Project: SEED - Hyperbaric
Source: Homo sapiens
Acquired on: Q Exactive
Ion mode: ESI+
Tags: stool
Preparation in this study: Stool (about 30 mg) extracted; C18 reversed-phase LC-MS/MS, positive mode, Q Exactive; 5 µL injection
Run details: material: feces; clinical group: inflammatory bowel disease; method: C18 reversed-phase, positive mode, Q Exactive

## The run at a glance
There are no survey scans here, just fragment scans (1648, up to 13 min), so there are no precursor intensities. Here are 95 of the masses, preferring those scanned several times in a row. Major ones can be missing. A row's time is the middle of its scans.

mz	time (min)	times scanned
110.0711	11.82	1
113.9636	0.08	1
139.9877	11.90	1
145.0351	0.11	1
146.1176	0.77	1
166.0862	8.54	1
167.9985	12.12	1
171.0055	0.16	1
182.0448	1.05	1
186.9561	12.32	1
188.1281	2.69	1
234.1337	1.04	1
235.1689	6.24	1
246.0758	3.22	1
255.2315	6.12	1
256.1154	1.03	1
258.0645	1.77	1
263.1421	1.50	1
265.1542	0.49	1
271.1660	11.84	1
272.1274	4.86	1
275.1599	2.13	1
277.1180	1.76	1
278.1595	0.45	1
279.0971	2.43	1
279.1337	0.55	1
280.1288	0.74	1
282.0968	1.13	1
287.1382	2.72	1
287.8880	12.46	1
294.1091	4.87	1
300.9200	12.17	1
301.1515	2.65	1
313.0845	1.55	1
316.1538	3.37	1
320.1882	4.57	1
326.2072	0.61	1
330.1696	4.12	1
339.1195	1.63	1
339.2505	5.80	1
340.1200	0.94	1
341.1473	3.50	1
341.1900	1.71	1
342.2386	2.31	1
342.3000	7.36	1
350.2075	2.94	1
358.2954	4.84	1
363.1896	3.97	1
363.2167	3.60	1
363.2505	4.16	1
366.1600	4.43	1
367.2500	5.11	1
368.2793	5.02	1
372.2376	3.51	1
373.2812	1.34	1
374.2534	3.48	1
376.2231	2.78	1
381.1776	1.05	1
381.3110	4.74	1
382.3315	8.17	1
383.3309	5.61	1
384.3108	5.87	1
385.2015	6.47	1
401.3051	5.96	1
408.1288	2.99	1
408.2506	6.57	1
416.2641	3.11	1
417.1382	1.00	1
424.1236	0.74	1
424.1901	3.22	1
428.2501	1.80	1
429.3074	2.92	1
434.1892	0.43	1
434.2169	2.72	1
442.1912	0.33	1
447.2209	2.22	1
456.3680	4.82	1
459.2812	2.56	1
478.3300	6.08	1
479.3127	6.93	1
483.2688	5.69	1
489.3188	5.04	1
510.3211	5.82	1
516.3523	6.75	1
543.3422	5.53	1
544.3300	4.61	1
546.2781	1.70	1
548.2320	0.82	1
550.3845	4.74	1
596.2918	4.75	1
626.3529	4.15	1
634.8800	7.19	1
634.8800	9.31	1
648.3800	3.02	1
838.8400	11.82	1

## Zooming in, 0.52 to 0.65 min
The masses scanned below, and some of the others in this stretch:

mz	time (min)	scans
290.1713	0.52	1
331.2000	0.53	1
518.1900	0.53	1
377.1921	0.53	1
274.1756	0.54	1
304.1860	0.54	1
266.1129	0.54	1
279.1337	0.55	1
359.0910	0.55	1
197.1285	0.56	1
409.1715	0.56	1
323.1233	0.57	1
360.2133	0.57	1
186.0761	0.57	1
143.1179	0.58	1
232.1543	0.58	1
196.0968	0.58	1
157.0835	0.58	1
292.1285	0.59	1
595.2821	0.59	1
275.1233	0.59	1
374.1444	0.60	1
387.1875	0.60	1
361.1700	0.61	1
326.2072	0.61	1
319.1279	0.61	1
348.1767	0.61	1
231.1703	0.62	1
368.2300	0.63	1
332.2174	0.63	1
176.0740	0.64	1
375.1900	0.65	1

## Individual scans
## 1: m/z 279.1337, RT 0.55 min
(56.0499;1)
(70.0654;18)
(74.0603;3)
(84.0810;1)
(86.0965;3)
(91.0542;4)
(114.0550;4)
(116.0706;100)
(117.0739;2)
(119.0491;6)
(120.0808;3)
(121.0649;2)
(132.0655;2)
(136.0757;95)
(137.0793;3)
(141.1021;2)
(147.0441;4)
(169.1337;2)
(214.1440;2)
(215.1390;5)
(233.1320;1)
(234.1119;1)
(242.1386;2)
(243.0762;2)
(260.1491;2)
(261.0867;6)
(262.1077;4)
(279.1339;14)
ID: [M+H]+, C14H18N2O4, NC(Cc1ccc(O)cc1)C(=O)N1CCCC1C(=O)O, tyrosyl-proline [level 2].
Assigned peaks:
m/z 279.1339 C14H19N2O4+ precursor
m/z 262.1077 C14H16NO4+
m/z 234.1119 C13H16NO3+
m/z 147.0441 C9H7O2+
m/z 136.0757 C8H10NO+ tyrosine immonium
m/z 121.0649 C8H9O+
m/z 120.0808 C8H10N+ phenylalanine immonium
m/z 119.0491 C8H7O+
m/z 116.0706 C5H10NO2+ (*N1CCCC1C(=O)O)
m/z 114.0550 C5H8NO2+ (*N1CCCC1C(=O)O)
m/z 91.0542 C7H7+ benzyl/tropylium
m/z 86.0965 C5H12N+
m/z 84.0810 C5H10N+
m/z 70.0654 C4H8N+ pyrrolinium (proline/pyrrolidine immonium)

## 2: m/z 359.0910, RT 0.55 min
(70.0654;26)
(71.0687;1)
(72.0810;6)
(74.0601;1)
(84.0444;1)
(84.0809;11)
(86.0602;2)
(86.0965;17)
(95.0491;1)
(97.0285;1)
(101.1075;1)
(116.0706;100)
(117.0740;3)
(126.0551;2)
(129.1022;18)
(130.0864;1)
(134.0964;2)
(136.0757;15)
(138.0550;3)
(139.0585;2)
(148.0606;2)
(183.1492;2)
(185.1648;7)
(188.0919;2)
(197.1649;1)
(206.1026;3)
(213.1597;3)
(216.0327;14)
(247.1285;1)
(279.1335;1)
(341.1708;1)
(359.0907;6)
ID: Ion C14H19N2O7S+, likely [M+H]+ of C14H18N2O7S; structure open. Likely class: Carboxylic acids and derivatives.
Assigned peaks:
m/z 359.0907 C14H19N2O7S+ precursor
m/z 216.0327 C8H10NO4S+
m/z 136.0757 C8H10NO+
m/z 129.1022 C6H13N2O+
m/z 116.0706 C5H10NO2+
m/z 86.0965 C5H12N+
m/z 84.0809 C5H10N+
m/z 72.0810 C4H10N+
m/z 70.0654 C4H8N+
Possible structures for C14H18N2O7S [M+H]+ (probability):
NC(Cc1ccc(OS(=O)(=O)O)cc1)C(=O)N1CCCC1C(=O)O (in silico), p=21%
none of these, p=79%

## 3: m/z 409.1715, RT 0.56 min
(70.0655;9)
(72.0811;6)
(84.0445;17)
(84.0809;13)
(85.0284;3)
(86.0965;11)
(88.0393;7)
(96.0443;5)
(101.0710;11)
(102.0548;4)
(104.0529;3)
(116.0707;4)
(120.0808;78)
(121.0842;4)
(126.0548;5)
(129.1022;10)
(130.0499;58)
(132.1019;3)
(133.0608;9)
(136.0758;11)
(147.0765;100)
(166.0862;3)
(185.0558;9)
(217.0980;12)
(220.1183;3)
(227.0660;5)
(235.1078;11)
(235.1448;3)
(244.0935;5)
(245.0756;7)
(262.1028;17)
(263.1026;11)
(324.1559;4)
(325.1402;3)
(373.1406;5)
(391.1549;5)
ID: [M+H]+ of C18H24N4O7; probably Phe-Asp-Gln, NC(=O)CCC(NC(=O)C(CC(=O)O)NC(=O)C(N)Cc1ccccc1)C(=O)O or a near isomer. Likely class: Polypeptides.
Assigned peaks:
m/z 324.1559 C15H22N3O5+
m/z 263.1026 C13H15N2O4+
m/z 262.1028 C9H16N3O6+
m/z 244.0935 C9H14N3O5+
m/z 235.1078 C12H15N2O3+
m/z 227.0660 C9H11N2O5+
m/z 217.0980 C12H13N2O2+
m/z 185.0558 C7H9N2O4+
m/z 147.0765 C5H11N2O3+
m/z 136.0758 C8H10NO+
m/z 133.0608 C4H9N2O3+
m/z 130.0499 C5H8NO3+
m/z 129.1022 C6H13N2O+
m/z 126.0548 C6H8NO2+
m/z 120.0808 C8H10N+
m/z 116.0707 C5H10NO2+
m/z 101.0710 C4H9N2O+
m/z 96.0443 C5H6NO+
m/z 88.0393 C3H6NO2+
m/z 86.0965 C5H12N+
m/z 84.0809 C5H10N+
m/z 84.0445 C4H6NO+
m/z 72.0811 C4H10N+
m/z 70.0655 C4H8N+

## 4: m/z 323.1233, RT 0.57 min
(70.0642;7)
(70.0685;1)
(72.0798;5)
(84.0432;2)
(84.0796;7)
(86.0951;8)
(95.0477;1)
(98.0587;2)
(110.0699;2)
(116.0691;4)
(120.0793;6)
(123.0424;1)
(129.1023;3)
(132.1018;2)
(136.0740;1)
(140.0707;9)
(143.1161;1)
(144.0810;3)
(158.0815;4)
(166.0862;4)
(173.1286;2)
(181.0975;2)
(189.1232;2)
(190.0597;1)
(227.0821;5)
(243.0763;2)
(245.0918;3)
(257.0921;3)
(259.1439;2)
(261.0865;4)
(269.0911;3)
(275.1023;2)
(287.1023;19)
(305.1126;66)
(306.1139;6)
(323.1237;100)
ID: Ion C15H19N2O6+, likely [M+H]+ of C15H18N2O6; structure open.
Assigned peaks:
m/z 323.1237 C15H19N2O6+ precursor
m/z 305.1126 C15H17N2O5+
m/z 287.1023 C15H15N2O4+
m/z 269.0911 C15H13N2O3+
m/z 261.0865 C13H13N2O4+
m/z 257.0921 C14H13N2O3+
m/z 245.0918 C13H13N2O3+
m/z 227.0821 C13H11N2O2+
m/z 166.0862 C9H12NO2+
m/z 158.0815 C7H12NO3+
m/z 144.0810 C10H10N+
m/z 140.0707 C7H10NO2+
m/z 129.1023 C6H13N2O+
m/z 72.0798 C4H10N+
m/z 70.0642 C4H8N+

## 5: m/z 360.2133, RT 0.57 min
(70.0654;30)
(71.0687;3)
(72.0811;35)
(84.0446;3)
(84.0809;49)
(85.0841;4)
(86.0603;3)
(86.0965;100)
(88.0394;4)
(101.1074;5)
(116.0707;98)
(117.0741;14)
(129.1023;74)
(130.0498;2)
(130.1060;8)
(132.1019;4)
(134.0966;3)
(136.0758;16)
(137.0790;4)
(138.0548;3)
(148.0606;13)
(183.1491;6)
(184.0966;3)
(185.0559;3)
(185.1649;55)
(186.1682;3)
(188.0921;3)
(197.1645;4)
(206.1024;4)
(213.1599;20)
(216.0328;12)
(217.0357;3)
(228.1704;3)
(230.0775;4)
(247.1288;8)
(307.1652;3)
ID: Ion C16H30N3O6+, likely [M+H]+ of C16H29N3O6; structure open. Likely class: Polypeptides.
Assigned peaks:
m/z 247.1288 C10H19N2O5+
m/z 230.0775 C8H12N3O5+
m/z 213.1599 C11H21N2O2+
m/z 206.1024 C8H16NO5+
m/z 185.1649 C10H21N2O+
m/z 183.1491 C10H19N2O+
m/z 148.0606 C5H10NO4+
m/z 136.0758 C8H10NO+
m/z 132.1019 C6H14NO2+
m/z 129.1023 C6H13N2O+
m/z 116.0707 C5H10NO2+
m/z 101.1074 C5H13N2+
m/z 88.0394 C3H6NO2+
m/z 86.0965 C5H12N+
m/z 84.0809 C5H10N+
m/z 72.0811 C4H10N+
m/z 70.0654 C4H8N+
Possible structures for C16H29N3O6 [M+H]+ (probability):
Val-Ile-Glu, CCC(C)C(NC(=O)C(N)C(C)C)C(=O)NC(CCC(=O)O)C(=O)O, p=6%
Leu-Val-Glu, CC(C)CC(N)C(=O)NC(C(=O)NC(CCC(=O)O)C(=O)O)C(C)C, p=4%
Ile-Val-Glu, CCC(C)C(N)C(=O)NC(C(=O)NC(CCC(=O)O)C(=O)O)C(C)C, p=4%
none of these, p=86%

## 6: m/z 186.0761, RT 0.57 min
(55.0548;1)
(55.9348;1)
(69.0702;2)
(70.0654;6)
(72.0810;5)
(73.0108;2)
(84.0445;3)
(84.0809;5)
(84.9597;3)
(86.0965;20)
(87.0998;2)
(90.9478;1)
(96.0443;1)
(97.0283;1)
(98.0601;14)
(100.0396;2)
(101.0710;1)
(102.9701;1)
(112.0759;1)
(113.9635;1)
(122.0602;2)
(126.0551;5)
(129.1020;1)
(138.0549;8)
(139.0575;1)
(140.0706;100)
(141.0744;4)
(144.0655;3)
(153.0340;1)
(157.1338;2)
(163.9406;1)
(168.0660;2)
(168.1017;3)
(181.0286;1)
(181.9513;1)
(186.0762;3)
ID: Ion formula C8H12NO4+; adduct and structure open.
Assigned peaks:
m/z 186.0762 C8H12NO4+ precursor
m/z 140.0706 C7H10NO2+
m/z 138.0549 C7H8NO2+
m/z 126.0551 C6H8NO2+
m/z 98.0601 C5H8NO+
m/z 86.0965 C5H12N+
m/z 84.0809 C5H10N+
m/z 72.0810 C4H10N+
m/z 70.0654 C4H8N+

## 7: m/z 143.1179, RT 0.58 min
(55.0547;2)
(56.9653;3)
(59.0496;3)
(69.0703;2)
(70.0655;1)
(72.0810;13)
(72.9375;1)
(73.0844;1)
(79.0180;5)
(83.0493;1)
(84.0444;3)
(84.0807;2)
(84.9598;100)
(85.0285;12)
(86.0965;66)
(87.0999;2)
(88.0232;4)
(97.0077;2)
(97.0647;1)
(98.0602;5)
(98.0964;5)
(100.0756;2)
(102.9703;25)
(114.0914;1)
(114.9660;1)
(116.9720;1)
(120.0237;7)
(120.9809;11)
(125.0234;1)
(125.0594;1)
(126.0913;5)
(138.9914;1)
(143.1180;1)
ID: Ion formula C7H15N2O+; adduct and structure open. This scan alone may not settle the call. Some main peaks are unassigned, so the spectrum may be mixed.

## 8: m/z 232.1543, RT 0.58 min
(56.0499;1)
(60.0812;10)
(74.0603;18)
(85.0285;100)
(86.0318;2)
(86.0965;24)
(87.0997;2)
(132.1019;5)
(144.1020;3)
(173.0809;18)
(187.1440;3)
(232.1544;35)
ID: CAR 4:0, C11H21NO4, [M+H]+; acylcarnitine by its class-specific fragments.
Assigned peaks:
m/z 232.1544 C11H22NO4+ precursor
m/z 173.0809 C8H13O4+
m/z 132.1019 C6H14NO2+
m/z 86.0965 C5H12N+
m/z 85.0285 C4H5O2+
m/z 74.0603 C3H8NO+
m/z 60.0812 C3H10N+

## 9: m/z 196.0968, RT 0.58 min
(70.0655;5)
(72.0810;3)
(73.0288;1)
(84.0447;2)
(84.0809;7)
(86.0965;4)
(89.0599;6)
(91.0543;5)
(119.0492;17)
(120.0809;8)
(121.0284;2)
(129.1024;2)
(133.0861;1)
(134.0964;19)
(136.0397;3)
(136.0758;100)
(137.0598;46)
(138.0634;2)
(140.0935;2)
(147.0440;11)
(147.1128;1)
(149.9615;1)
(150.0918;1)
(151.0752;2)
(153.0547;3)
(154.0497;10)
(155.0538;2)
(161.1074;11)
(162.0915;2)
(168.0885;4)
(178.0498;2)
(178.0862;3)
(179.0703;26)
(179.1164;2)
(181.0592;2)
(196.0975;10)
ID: Level 3: C10H13NO3 | [M+H]+ | Tyrosine methyl ester or isomer | COC(=O)C(N)Cc1ccc(O)cc1. Belongs to Carboxylic acids and derivatives.
Assigned peaks:
m/z 196.0975 C10H14NO3+ precursor
m/z 179.0703 C10H11O3+
m/z 151.0752 C9H11O2+
m/z 147.0440 C9H7O2+
m/z 137.0598 C8H9O2+
m/z 136.0758 C8H10NO+
m/z 119.0492 C8H7O+
m/z 91.0543 C7H7+

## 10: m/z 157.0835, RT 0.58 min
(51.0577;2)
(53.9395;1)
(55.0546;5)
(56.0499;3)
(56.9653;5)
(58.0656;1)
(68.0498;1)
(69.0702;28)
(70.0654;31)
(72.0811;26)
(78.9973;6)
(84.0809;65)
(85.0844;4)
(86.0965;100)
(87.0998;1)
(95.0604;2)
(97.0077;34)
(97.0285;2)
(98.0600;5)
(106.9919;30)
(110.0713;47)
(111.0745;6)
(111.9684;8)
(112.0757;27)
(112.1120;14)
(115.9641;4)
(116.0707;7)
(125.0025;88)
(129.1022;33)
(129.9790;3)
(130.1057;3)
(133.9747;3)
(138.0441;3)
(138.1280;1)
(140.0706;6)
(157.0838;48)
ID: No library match. No formula scored well. Fragments with one fitting formula: 116.0707 C5H10NO2+, 112.0757 C6H10NO+, 110.0713 C5H8N3+, 84.0809 C5H10N+. Possible markers: 110.0713 (histidine immonium), 84.0809 (lysine or pipecolate immonium).

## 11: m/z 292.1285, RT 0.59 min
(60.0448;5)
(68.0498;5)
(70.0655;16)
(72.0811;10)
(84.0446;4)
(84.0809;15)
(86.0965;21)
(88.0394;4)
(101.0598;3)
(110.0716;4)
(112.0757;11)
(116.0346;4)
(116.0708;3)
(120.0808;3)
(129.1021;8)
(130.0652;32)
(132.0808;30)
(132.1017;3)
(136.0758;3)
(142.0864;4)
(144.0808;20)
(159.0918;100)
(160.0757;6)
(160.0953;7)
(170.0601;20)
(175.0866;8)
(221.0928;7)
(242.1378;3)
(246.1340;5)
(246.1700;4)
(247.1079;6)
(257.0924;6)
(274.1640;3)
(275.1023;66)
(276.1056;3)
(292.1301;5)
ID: [M+H]+ of C14H17N3O4; probably Trp-Ser, NC(Cc1c[nH]c2ccccc12)C(=O)NC(CO)C(=O)O or a near isomer.
Assigned peaks:
m/z 292.1301 C14H18N3O4+ precursor
m/z 275.1023 C14H15N2O4+
m/z 257.0924 C14H13N2O3+
m/z 247.1079 C13H15N2O3+
m/z 221.0928 C11H13N2O3+
m/z 175.0866 C10H11N2O+
m/z 170.0601 C11H8NO+
m/z 160.0757 C10H10NO+
m/z 159.0918 C10H11N2+
m/z 144.0808 C10H10N+
m/z 132.0808 C9H10N+
m/z 130.0652 C9H8N+
m/z 129.1021 C6H13N2O+
m/z 116.0346 C4H6NO3+
m/z 112.0757 C6H10NO+
m/z 86.0965 C5H12N+
m/z 84.0809 C5H10N+
m/z 72.0811 C4H10N+
m/z 70.0655 C4H8N+
m/z 68.0498 C4H6N+
m/z 60.0448 C2H6NO+

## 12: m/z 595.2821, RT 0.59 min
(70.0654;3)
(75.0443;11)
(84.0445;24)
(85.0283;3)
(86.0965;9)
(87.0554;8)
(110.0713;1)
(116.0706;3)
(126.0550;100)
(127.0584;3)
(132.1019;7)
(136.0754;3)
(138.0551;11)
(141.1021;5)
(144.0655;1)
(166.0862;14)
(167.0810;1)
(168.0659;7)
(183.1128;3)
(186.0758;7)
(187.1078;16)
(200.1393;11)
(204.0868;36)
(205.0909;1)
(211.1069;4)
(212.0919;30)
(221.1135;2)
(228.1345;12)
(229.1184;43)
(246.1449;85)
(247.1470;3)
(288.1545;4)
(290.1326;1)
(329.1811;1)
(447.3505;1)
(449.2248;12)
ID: Ion C24H43N4O13+, likely [M+H]+ of C24H42N4O13; structure open.
Assigned peaks:
m/z 449.2248 C18H33N4O9+
m/z 246.1449 C10H20N3O4+
m/z 229.1184 C10H17N2O4+
m/z 228.1345 C10H18N3O3+
m/z 212.0919 C10H14NO4+
m/z 211.1069 C10H15N2O3+
m/z 204.0868 C8H14NO5+
m/z 200.1393 C9H18N3O2+
m/z 187.1078 C8H15N2O3+
m/z 186.0758 C8H12NO4+
m/z 168.0659 C8H10NO3+
m/z 166.0862 C9H12NO2+
m/z 141.1021 C7H13N2O+
m/z 138.0551 C7H8NO2+
m/z 132.1019 C6H14NO2+
m/z 126.0550 C6H8NO2+
m/z 87.0554 C3H7N2O+
m/z 86.0965 C5H12N+
m/z 84.0445 C4H6NO+
m/z 75.0443 C3H7O2+

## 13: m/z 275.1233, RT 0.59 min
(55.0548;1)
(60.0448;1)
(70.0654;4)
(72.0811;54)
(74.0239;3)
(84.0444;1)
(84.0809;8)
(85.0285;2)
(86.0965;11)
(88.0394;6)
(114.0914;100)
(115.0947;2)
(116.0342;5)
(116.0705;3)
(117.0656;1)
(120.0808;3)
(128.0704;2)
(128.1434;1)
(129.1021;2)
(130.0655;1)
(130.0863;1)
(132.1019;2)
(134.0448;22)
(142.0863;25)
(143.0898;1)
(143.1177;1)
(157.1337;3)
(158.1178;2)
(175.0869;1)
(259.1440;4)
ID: Ion C11H19N2O6+, likely [M+H]+ of C11H18N2O6; structure open. Likely class: Carboxylic acids and derivatives.
Assigned peaks:
m/z 142.0863 C7H12NO2+
m/z 134.0448 C4H8NO4+
m/z 116.0342 C4H6NO3+
m/z 114.0914 C6H12NO+
m/z 88.0394 C3H6NO2+
m/z 86.0965 C5H12N+
m/z 84.0809 C5H10N+
m/z 72.0811 C4H10N+
m/z 70.0654 C4H8N+

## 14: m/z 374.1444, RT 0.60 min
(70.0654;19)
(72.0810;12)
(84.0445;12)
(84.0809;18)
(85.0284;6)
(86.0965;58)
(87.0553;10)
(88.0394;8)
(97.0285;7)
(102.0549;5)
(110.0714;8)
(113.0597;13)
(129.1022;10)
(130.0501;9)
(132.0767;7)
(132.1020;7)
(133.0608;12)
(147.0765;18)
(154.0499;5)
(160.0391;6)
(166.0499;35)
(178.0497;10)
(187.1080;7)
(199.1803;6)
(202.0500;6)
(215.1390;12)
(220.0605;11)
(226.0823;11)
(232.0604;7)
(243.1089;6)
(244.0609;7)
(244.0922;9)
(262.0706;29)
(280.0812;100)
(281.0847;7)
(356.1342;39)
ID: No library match. Tentative formulas, best first: C13H26N3NaO6P+, score 0.45. Precursor loses H2O to 356.1342. Fragments with one fitting formula: 154.0499 C7H8NO3+, 147.0765 C5H11N2O3+, 132.1020 C6H14NO2+, 130.0501 C5H8NO3+, 129.1022 C6H13N2O+, 113.0597 C6H9O2+, 110.0714 C5H8N3+, 102.0549 C4H8NO2+, 97.0285 C5H5O2+, 88.0394 C3H6NO2+, 87.0553 C3H7N2O+, 86.0965 C5H12N+, 85.0284 C4H5O2+, 84.0809 C5H10N+, 84.0445 C4H6NO+, 72.0810 C4H10N+, 70.0654 C4H8N+. Possible markers: 86.0965 (leucine or isoleucine immonium), 84.0809 (lysine or pipecolate immonium), 70.0654 (proline immonium).

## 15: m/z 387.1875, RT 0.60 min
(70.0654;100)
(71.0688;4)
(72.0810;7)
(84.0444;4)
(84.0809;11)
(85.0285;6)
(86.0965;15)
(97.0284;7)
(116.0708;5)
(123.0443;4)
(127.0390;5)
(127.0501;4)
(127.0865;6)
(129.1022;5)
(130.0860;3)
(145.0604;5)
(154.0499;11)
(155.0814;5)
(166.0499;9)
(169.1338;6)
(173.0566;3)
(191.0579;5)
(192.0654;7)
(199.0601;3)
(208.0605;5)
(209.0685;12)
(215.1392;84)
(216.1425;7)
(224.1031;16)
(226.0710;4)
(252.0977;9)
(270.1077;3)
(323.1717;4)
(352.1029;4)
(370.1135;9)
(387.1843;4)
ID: Ion C16H27N4O7+, likely [M+H]+ of C16H26N4O7; structure open. Likely class: Polypeptides.
Assigned peaks:
m/z 387.1843 C16H27N4O7+ precursor
m/z 323.1717 C15H23N4O4+
m/z 252.0977 C11H14N3O4+
m/z 226.0710 C10H12NO5+
m/z 224.1031 C10H14N3O3+
m/z 215.1392 C10H19N2O3+
m/z 209.0685 C10H11NO4+•
m/z 208.0605 C10H10NO4+
m/z 192.0654 C10H10NO3+
m/z 169.1338 C9H17N2O+
m/z 166.0499 C8H8NO3+
m/z 155.0814 C7H11N2O2+
m/z 154.0499 C7H8NO3+
m/z 145.0604 C5H9N2O3+
m/z 129.1022 C6H13N2O+
m/z 127.0865 C6H11N2O+
m/z 127.0390 C6H7O3+
m/z 116.0708 C5H10NO2+
m/z 97.0284 C5H5O2+
m/z 86.0965 C5H12N+
m/z 85.0285 C4H5O2+
m/z 84.0809 C5H10N+
m/z 84.0444 C4H6NO+
m/z 72.0810 C4H10N+
m/z 70.0654 C4H8N+
Possible structures for C16H26N4O7 [M+H]+ (probability):
CC(C)C(NC(=O)C1CCCN1C(=O)CNC(=O)C(N)CC(=O)O)C(=O)O (in silico), p=19%
none of these, p=81%

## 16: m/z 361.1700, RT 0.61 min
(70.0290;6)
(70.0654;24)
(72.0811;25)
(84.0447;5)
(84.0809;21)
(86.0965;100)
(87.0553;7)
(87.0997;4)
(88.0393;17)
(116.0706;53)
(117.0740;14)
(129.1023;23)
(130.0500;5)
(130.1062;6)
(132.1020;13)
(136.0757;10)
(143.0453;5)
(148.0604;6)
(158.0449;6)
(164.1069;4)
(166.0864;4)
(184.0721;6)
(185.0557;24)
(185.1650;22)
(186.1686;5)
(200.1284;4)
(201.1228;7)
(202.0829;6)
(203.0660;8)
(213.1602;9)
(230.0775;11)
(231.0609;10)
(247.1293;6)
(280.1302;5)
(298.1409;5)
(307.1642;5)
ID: Ion C14H25N4O7+, likely [M+H]+ of C14H24N4O7; structure open.
Assigned peaks:
m/z 298.1409 C13H20N3O5+
m/z 280.1302 C13H18N3O4+
m/z 247.1293 C10H19N2O5+
m/z 231.0609 C8H11N2O6+
m/z 230.0775 C8H12N3O5+
m/z 213.1602 C11H21N2O2+
m/z 203.0660 C7H11N2O5+
m/z 202.0829 C7H12N3O4+
m/z 201.1228 C9H17N2O3+
m/z 200.1284 C10H18NO3+
m/z 185.1650 C10H21N2O+
m/z 185.0557 C7H9N2O4+
m/z 166.0864 C9H12NO2+
m/z 164.1069 C10H14NO+
m/z 158.0449 C6H8NO4+
m/z 148.0604 C5H10NO4+
m/z 143.0453 C5H7N2O3+
m/z 136.0757 C8H10NO+
m/z 132.1020 C6H14NO2+
m/z 130.0500 C5H8NO3+
m/z 129.1023 C6H13N2O+
m/z 116.0706 C5H10NO2+
m/z 88.0393 C3H6NO2+
m/z 87.0553 C3H7N2O+
m/z 86.0965 C5H12N+
m/z 84.0809 C5H10N+
m/z 84.0447 C4H6NO+
m/z 72.0811 C4H10N+
m/z 70.0654 C4H8N+
m/z 70.0290 C3H4NO+
Possible structures for C14H24N4O7 [M+H]+ (probability):
Asn-Asp-Ile, CCC(C)C(NC(=O)C(CC(=O)O)NC(=O)C(N)CC(N)=O)C(=O)O, p=10%
none of these, p=90%

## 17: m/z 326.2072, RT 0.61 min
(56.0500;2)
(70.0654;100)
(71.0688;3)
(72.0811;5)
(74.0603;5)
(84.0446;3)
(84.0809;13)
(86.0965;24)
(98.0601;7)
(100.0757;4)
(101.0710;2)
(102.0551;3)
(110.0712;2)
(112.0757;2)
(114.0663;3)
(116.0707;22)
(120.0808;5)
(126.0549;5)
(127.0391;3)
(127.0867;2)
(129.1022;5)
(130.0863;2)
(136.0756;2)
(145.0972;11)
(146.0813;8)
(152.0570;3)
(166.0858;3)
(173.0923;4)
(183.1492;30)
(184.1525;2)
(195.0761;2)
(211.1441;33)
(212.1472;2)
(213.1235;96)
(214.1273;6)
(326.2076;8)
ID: Tentatively Ile-Pro-Pro, CCC(C)C(N)C(=O)N1CCCC1C(=O)N1CCCC1C(=O)O or a related isomer (C16H27N3O4, [M+H]+). Likely class: Polypeptides.
Assigned peaks:
m/z 326.2076 C16H28N3O4+ precursor
m/z 213.1235 C10H17N2O3+
m/z 211.1441 C11H19N2O2+
m/z 183.1492 C10H19N2O+
m/z 173.0923 C7H13N2O3+
m/z 146.0813 C6H12NO3+
m/z 145.0972 C6H13N2O2+
m/z 129.1022 C6H13N2O+
m/z 126.0549 C6H8NO2+
m/z 120.0808 C8H10N+
m/z 116.0707 C5H10NO2+
m/z 100.0757 C5H10NO+
m/z 98.0601 C5H8NO+
m/z 86.0965 C5H12N+
m/z 84.0809 C5H10N+
m/z 74.0603 C3H8NO+
m/z 72.0811 C4H10N+
m/z 70.0654 C4H8N+

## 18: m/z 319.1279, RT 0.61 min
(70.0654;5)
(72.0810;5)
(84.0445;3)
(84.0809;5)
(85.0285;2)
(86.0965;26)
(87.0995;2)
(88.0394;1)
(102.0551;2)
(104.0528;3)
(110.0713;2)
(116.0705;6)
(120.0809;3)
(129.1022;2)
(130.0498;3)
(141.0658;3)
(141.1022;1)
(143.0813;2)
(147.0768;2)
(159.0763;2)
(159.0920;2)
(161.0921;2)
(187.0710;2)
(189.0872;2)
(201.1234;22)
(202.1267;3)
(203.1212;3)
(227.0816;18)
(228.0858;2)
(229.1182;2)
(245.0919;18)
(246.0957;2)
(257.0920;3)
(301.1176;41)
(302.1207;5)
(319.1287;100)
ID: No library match. Tentative formulas, best first: C16H19N2O5+, score 0.90. The first would be C16H18N2O5 as [M+H]+. If C16H19N2O5+: fragment formulas: 301.1176 C16H17N2O4+, 257.0920 C14H13N2O3+, 245.0919 C13H13N2O3+, 227.0816 C13H11N2O2+, 189.0872 C7H13N2O4+, 187.0710 C7H11N2O4+, 161.0921 C6H13N2O3+, 159.0920 C10H11N2+, 159.0763 C6H11N2O3+, 147.0768 C5H11N2O3+, 143.0813 C6H11N2O2+, 141.0658 C6H9N2O2+, 130.0498 C5H8NO3+, 129.1022 C6H13N2O+, 120.0809 C8H10N+, 116.0705 C5H10NO2+, 102.0551 C4H8NO2+, 86.0965 C5H12N+, 85.0285 C4H5O2+, 84.0809 C5H10N+, 84.0445 C4H6NO+, 72.0810 C4H10N+, 70.0654 C4H8N+. Precursor loses H2O to 301.1176.

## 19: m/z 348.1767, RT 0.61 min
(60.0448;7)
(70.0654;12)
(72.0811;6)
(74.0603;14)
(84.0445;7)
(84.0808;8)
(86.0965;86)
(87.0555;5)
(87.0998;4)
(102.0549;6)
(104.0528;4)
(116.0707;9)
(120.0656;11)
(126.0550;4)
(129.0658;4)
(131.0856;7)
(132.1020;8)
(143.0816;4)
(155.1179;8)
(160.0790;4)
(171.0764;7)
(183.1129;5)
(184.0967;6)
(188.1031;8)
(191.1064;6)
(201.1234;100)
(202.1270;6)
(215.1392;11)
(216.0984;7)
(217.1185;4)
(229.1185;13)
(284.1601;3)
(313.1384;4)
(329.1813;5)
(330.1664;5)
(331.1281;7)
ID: Ion C14H26N3O7+, likely [M+H]+ of C14H25N3O7; structure open.
Assigned peaks:
m/z 330.1664 C14H24N3O6+
m/z 229.1185 C10H17N2O4+
m/z 216.0984 C8H14N3O4+
m/z 215.1392 C10H19N2O3+
m/z 201.1234 C9H17N2O3+
m/z 191.1064 C12H15O2+
m/z 188.1031 C7H14N3O3+
m/z 184.0967 C9H14NO3+
m/z 183.1129 C9H15N2O2+
m/z 171.0764 C7H11N2O3+
m/z 155.1179 C8H15N2O+
m/z 143.0816 C6H11N2O2+
m/z 132.1020 C6H14NO2+
m/z 131.0856 C10H11+
m/z 126.0550 C6H8NO2+
m/z 120.0656 C4H10NO3+
m/z 116.0707 C5H10NO2+
m/z 102.0549 C4H8NO2+
m/z 87.0555 C3H7N2O+
m/z 86.0965 C5H12N+
m/z 84.0808 C5H10N+
m/z 84.0445 C4H6NO+
m/z 74.0603 C3H8NO+
m/z 72.0811 C4H10N+
m/z 70.0654 C4H8N+
m/z 60.0448 C2H6NO+
Possible structures for C14H25N3O7 [M+H]+ (probability):
Asp-Leu-Thr, CC(C)CC(NC(=O)C(N)CC(=O)O)C(=O)NC(C(=O)O)C(C)O, p=19%
Asp-Ile-Thr, CCC(C)C(NC(=O)C(N)CC(=O)O)C(=O)NC(C(=O)O)C(C)O, p=13%
none of these, p=68%

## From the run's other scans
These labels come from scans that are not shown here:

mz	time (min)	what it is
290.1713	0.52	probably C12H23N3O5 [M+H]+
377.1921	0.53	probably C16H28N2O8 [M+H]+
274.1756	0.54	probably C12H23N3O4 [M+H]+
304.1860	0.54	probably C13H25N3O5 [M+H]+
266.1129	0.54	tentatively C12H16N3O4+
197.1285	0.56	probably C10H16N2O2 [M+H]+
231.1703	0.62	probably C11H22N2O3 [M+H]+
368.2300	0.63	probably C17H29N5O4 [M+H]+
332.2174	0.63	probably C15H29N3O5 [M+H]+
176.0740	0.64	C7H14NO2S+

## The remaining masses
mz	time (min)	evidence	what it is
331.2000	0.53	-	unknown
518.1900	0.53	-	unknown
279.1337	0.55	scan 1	putatively tyrosyl-proline, C14H18N2O4 [M+H]+
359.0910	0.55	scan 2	probably C14H18N2O7S [M+H]+
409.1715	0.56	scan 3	likely Phe-Asp-Gln or an isomer, C18H24N4O7 [M+H]+
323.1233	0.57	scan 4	probably C15H18N2O6 [M+H]+
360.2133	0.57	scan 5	probably C16H29N3O6 [M+H]+
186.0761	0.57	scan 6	C8H12NO4+
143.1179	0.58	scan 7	probably C7H15N2O+ (the spectrum may be mixed)
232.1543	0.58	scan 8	CAR 4:0, C11H21NO4 [M+H]+
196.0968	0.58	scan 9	tentatively Tyrosine methyl ester or an isomer, C10H13NO3 [M+H]+
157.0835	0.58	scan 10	unknown
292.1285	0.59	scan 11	likely Trp-Ser or an isomer, C14H17N3O4 [M+H]+
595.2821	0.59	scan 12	probably C24H42N4O13 [M+H]+
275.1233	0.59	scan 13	probably C11H18N2O6 [M+H]+
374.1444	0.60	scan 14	unknown
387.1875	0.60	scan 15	probably C16H26N4O7 [M+H]+
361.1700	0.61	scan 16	probably C14H24N4O7 [M+H]+
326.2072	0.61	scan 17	tentatively Ile-Pro-Pro or an isomer, C16H27N3O4 [M+H]+
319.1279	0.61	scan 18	unknown
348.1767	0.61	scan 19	probably C14H25N3O7 [M+H]+
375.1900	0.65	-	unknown